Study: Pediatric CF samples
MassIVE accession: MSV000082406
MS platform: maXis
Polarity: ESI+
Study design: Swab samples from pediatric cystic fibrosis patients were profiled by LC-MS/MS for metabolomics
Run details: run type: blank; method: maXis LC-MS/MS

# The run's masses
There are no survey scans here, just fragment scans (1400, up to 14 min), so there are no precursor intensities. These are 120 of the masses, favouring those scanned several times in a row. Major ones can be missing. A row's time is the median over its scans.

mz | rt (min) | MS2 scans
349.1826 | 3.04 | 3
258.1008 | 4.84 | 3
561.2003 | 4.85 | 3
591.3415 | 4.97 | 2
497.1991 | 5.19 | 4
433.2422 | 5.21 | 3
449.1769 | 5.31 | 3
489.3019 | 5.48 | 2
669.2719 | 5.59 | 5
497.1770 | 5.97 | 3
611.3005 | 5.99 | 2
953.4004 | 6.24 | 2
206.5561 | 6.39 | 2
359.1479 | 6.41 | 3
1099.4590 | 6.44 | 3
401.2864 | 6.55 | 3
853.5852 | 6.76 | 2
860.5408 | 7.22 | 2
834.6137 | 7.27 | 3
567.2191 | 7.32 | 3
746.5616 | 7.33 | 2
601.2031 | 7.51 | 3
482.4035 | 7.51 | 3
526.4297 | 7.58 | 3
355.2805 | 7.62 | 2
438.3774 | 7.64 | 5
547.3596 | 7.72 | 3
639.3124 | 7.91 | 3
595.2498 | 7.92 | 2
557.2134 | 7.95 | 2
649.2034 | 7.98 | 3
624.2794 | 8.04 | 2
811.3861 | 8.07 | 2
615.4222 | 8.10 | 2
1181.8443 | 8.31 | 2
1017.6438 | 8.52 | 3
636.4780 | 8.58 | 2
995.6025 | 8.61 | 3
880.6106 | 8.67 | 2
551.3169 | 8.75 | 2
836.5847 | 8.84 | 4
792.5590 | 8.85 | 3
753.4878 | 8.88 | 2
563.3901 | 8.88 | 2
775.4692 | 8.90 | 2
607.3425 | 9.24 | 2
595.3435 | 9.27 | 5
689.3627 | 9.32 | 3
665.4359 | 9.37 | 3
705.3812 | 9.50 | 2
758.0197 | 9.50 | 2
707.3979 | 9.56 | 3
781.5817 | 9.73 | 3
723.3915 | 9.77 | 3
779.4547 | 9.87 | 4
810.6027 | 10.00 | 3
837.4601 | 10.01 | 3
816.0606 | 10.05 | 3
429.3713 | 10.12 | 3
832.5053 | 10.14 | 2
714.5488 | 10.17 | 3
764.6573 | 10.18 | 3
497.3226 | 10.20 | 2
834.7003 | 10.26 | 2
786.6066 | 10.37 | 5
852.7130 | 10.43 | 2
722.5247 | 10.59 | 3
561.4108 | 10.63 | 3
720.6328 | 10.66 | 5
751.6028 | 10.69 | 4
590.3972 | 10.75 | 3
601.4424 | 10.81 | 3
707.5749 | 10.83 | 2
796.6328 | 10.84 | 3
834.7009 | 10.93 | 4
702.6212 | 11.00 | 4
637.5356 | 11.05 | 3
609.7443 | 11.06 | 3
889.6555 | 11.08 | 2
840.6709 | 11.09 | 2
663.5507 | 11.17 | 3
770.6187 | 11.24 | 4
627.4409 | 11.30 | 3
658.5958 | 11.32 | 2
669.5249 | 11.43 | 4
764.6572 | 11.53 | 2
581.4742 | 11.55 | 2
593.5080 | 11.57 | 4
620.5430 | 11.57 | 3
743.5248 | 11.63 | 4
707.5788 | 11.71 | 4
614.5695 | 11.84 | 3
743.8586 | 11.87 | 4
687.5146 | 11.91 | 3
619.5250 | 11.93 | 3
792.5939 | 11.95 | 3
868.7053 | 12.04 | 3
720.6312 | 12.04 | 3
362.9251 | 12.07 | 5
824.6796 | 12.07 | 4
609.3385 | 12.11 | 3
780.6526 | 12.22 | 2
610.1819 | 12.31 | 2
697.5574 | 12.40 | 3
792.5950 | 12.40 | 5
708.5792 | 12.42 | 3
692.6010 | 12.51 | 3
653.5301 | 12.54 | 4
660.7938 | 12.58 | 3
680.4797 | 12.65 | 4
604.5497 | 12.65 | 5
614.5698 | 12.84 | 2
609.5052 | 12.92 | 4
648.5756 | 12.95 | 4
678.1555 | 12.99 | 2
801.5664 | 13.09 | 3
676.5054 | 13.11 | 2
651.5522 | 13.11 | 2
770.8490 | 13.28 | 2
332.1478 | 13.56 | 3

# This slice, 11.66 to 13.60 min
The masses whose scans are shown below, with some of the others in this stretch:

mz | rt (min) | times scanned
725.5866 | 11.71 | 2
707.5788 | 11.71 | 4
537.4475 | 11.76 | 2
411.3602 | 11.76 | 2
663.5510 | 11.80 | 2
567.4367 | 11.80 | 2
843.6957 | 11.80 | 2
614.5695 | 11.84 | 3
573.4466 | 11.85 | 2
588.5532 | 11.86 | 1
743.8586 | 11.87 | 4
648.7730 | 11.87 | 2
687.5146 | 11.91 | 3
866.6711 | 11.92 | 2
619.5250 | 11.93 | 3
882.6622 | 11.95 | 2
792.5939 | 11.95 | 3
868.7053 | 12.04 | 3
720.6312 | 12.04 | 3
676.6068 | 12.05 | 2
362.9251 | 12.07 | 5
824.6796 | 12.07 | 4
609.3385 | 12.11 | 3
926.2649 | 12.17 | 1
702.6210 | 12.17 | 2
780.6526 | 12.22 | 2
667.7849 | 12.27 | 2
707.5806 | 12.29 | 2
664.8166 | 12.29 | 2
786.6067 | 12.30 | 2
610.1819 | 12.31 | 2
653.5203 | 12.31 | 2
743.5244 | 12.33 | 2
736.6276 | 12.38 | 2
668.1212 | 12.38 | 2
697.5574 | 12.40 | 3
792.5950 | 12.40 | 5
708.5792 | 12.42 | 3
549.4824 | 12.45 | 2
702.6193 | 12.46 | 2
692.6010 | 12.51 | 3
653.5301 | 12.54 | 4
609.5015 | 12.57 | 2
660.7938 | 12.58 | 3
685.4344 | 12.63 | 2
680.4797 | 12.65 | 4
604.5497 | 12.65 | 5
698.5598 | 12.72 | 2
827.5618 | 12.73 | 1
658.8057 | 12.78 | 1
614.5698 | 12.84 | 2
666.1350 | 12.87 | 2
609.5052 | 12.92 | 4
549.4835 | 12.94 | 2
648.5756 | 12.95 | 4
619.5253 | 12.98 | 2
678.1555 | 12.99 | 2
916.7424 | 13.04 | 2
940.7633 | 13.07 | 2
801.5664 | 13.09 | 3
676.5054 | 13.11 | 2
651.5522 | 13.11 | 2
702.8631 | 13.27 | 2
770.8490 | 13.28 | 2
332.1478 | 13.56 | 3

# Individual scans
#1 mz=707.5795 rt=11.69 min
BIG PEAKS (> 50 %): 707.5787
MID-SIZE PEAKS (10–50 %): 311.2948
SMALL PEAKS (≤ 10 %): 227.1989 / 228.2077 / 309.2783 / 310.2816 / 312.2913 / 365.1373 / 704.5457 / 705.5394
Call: Assigned ions: 311.2948 C20H39O2+, 227.1989 C14H27O2+. Best ion formula, uncertain: C43H79O7+.

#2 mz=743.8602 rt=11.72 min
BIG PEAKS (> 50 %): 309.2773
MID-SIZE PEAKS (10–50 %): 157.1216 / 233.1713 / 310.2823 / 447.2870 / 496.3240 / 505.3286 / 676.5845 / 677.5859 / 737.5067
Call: No annotation.

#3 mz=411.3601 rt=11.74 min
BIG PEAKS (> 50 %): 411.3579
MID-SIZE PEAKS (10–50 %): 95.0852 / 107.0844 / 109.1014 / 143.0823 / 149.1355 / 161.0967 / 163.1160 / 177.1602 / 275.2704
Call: Fragments with one fitting formula: 109.1014 C8H13+, 107.0844 C8H11+, 95.0852 C7H11+.

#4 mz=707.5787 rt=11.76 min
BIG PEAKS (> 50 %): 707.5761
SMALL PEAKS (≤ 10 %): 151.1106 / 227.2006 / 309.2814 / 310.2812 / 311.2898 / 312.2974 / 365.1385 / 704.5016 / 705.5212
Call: No confident match or formula.

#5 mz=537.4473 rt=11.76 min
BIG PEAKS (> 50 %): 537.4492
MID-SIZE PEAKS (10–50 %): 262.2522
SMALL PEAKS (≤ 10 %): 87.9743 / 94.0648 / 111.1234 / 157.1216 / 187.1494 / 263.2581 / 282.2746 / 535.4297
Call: The ion is C31H62NaO5+. This ion alone may not settle the call.

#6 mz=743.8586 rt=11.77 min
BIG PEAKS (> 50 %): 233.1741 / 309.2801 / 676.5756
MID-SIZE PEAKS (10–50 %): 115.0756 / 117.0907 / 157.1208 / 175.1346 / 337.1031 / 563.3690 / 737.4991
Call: Fragments with one fitting formula: 117.0907 C6H13O2+, 115.0756 C6H11O2+.

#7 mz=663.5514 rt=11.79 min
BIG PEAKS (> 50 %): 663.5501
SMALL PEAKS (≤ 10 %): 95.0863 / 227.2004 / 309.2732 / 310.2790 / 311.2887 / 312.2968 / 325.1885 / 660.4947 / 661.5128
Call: Best ion formula, uncertain: C41H75O6+. This scan alone may not settle the call.

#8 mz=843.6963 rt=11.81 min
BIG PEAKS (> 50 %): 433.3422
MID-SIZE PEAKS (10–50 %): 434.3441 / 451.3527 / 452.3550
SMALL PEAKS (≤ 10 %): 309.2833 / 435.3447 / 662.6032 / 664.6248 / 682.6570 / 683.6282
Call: Peaks explained: 451.3527 C29H48NaO2+, 433.3422 C29H46NaO+. Best ion formula, uncertain: C58H92NaO2+.

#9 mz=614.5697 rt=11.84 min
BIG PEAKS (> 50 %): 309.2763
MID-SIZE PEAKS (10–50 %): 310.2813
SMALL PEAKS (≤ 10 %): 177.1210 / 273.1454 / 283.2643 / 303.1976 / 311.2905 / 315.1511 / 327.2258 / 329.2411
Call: Ion C37H76NO5+, likely [M+NH4]+ of C37H72O5; structure open.

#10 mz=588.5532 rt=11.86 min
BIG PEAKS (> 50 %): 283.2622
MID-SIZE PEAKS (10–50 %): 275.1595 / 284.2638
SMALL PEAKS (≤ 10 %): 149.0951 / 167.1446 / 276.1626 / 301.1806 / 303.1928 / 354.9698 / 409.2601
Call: Tentatively 2-[2-(2-tridecoxyethoxy)ethoxy]ethyl hexadecanoate, CCCCCCCCCCCCCCCC(=O)OCCOCCOCCOCCCCCCCCCCCCC or a related isomer (C35H70O5, [M+NH4]+).

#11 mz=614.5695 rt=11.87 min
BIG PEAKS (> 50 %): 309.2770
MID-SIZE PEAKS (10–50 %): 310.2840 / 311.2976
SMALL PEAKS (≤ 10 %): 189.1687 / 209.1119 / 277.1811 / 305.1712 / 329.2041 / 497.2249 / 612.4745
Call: Ion C37H76NO5+, likely [M+NH4]+ of C37H72O5; structure open.

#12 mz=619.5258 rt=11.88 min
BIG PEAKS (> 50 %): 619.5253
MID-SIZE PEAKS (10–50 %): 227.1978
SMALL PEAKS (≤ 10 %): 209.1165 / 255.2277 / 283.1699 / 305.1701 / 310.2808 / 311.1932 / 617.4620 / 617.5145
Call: Best ion formula, uncertain: C37H72NaO5+. This ion alone may not settle the call.

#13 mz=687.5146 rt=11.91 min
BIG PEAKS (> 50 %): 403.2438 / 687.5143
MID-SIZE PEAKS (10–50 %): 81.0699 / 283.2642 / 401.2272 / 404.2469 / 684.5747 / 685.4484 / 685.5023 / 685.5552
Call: Fragments with one fitting formula: 81.0699 C6H9+. Candidate ion formulas, none certain: C40H72NaO7+ 0.11.

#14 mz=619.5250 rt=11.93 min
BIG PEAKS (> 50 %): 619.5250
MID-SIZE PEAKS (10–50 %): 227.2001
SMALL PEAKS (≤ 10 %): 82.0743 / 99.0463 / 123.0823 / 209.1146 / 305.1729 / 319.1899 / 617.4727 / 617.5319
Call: Ion C37H72NaO5+, likely [M+Na]+ of C37H72O5; structure open. This ion alone may not settle the call.

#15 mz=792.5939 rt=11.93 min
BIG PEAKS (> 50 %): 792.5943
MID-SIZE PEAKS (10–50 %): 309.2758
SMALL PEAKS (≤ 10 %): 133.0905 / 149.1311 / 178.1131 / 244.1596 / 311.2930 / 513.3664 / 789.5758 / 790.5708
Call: Best ion formula, uncertain: C44H83NNaO9+. This ion alone may not settle the call.

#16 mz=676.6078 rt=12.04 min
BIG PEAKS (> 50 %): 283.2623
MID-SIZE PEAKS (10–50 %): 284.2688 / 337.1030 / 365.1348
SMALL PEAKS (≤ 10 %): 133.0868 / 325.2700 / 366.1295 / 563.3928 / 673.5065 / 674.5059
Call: Tentatively CCCCCCCCCCCCCCCC(=O)OCCOCCOCCOCCOCCOCCCCCCCCCCCCC or a related isomer (C39H78O7, [M+NH4]+).

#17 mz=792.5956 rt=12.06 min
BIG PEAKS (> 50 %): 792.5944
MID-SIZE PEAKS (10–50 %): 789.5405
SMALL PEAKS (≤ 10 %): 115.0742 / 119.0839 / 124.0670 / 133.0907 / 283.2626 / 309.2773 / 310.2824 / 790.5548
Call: Best ion formula, uncertain: C44H83NNaO9+. This ion alone may not settle the call.

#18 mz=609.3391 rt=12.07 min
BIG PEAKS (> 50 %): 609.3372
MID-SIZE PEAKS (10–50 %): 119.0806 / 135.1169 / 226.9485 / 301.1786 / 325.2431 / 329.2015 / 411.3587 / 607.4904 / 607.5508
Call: Fragments with one fitting formula: 135.1169 C10H15+, 119.0806 C4H11N2O2+.

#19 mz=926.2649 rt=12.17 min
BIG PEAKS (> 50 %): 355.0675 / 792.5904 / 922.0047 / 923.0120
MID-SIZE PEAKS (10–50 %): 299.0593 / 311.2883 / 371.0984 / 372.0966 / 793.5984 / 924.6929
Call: Reads as siloxane background ion. This scan alone may not settle the call.

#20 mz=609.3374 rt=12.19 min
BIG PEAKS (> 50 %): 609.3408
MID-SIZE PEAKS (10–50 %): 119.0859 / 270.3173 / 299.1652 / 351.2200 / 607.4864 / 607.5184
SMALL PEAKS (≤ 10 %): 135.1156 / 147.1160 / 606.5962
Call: Fragments with one fitting formula: 147.1160 C11H15+, 135.1156 C10H15+, 119.0859 C9H11+.

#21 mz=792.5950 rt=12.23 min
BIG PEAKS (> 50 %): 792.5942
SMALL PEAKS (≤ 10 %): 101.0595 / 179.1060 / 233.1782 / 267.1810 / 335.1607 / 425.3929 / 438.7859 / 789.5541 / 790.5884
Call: Best ion formula, uncertain: C44H83NNaO9+. This ion alone may not settle the call.

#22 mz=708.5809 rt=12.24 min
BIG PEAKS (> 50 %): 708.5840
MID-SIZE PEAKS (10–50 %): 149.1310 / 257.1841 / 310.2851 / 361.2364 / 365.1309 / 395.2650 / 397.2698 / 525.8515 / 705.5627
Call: Unassigned.

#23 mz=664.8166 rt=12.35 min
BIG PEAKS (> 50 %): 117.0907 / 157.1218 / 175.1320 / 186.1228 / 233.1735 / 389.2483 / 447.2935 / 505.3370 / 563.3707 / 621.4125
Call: Fragments with one fitting formula: 157.1218 C9H17O2+, 117.0907 C6H13O2+.

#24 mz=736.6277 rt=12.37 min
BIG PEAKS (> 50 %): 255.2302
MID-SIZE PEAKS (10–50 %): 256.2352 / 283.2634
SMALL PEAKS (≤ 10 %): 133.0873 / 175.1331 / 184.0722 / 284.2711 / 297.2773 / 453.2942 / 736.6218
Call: Candidate ion formulas, none certain: C41H86NO9+ 0.36.

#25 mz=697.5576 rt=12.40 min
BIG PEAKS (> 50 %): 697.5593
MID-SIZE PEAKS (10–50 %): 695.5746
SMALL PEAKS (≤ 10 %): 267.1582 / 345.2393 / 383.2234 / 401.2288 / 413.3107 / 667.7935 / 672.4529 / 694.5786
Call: Not annotated.

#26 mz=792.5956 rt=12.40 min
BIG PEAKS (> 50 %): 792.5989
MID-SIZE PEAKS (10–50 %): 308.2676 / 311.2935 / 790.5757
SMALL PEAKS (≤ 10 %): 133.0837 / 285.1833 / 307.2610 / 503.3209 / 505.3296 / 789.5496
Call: Unknown.

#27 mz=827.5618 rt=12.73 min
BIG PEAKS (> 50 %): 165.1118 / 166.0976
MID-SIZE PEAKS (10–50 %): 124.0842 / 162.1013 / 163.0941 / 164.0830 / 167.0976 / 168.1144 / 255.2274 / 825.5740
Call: Fragments with one fitting formula: 162.1013 C9H12N3+.

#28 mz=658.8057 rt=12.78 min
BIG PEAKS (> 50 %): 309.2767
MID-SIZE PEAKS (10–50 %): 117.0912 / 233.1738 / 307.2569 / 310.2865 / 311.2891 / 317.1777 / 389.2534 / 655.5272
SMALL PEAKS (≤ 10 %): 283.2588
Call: Fragments with one fitting formula: 117.0912 C6H13O2+.

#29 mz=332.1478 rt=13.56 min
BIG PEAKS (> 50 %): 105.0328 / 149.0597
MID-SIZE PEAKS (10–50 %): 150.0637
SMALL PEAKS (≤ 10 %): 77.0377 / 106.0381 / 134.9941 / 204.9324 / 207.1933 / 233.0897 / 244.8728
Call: The ion is C18H22NO5+. This ion alone may not settle the call.

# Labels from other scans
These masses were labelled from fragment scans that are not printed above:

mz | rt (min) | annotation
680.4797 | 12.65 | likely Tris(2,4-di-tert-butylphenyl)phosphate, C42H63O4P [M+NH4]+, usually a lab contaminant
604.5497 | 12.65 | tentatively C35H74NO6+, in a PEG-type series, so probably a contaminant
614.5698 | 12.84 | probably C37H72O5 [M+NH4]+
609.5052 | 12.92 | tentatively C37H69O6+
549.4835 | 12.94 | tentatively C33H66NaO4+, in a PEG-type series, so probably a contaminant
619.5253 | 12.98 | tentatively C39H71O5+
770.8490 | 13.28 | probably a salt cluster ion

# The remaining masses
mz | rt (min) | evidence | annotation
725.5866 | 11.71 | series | likely a PEG-type polymer or detergent, one of a series with steps of C2H4O
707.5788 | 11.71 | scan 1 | tentatively C43H79O7+
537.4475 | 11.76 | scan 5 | probably C31H62NaO5+
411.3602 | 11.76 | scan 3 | unlabelled
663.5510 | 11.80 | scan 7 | tentatively C41H75O6+
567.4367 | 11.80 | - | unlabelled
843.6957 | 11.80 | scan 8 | tentatively C58H92NaO2+
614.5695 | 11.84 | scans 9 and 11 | probably C37H72O5 [M+NH4]+
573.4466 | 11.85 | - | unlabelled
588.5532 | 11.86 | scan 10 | tentatively 2-[2-(2-tridecoxyethoxy)ethoxy]ethyl hexadecanoate or an isomer, C35H70O5 [M+NH4]+, usually a lab contaminant
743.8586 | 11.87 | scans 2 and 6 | unlabelled
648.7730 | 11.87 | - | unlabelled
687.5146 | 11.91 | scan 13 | unlabelled
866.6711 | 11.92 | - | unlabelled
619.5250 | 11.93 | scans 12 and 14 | probably C37H72O5 [M+Na]+
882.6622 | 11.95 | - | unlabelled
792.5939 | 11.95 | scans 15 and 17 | tentatively C44H83NNaO9+
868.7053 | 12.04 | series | likely a PEG-type polymer or detergent, one of a series with steps of C2H4O
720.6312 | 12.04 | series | likely a PEG-type polymer or detergent, one of a series with steps of C2H4O
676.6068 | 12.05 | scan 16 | tentatively CCCCCCCCCCCCCCCC(=O)OCCOCCOCCOCCOCCOCCCCCCCCCCCCC or an isomer, C39H78O7 [M+NH4]+, usually a lab contaminant
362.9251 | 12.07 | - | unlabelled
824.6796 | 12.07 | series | likely a PEG-type polymer or detergent, one of a series with steps of C2H4O
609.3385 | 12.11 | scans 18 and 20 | unlabelled
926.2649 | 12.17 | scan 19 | probably a siloxane background ion
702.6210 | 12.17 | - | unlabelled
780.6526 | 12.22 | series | likely a PEG-type polymer or detergent, one of a series with steps of C2H4O
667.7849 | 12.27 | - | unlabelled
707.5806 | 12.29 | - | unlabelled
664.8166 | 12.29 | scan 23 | unlabelled
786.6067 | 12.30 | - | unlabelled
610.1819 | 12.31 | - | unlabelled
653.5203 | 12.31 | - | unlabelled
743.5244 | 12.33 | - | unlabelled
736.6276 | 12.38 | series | likely a PEG-type polymer or detergent, one of a series with steps of C2H4O
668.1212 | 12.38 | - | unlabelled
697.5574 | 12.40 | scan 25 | unlabelled
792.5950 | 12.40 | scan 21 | tentatively C44H83NNaO9+
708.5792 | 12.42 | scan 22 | unlabelled
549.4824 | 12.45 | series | likely a PEG-type polymer or detergent, one of a series with steps of C2H4O
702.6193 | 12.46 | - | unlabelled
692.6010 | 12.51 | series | likely a PEG-type polymer or detergent, one of a series with steps of C2H4O
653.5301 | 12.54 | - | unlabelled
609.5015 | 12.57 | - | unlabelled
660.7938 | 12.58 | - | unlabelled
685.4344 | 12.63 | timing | probably [M+Na]+ of the molecule that gives 680.4797 (likely Tris(2,4-di-tert-butylphenyl)phosphate), usually a lab contaminant
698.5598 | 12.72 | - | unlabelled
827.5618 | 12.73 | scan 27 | unlabelled
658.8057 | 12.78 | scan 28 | unlabelled
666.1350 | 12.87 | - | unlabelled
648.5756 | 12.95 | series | likely a PEG-type polymer or detergent, one of a series with steps of C2H4O
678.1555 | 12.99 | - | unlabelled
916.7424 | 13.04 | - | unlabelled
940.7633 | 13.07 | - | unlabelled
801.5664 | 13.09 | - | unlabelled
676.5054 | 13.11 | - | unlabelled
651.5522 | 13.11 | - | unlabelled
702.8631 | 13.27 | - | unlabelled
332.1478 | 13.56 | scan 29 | probably C18H22NO5+

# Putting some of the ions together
- At 12.65 min, 2 masses probably come from one molecule, likely Tris(2,4-di-tert-butylphenyl)phosphate (C42H63O4P), usually a lab contaminant: 680.4797 [M+NH4]+ and 685.4344 [M+Na]+.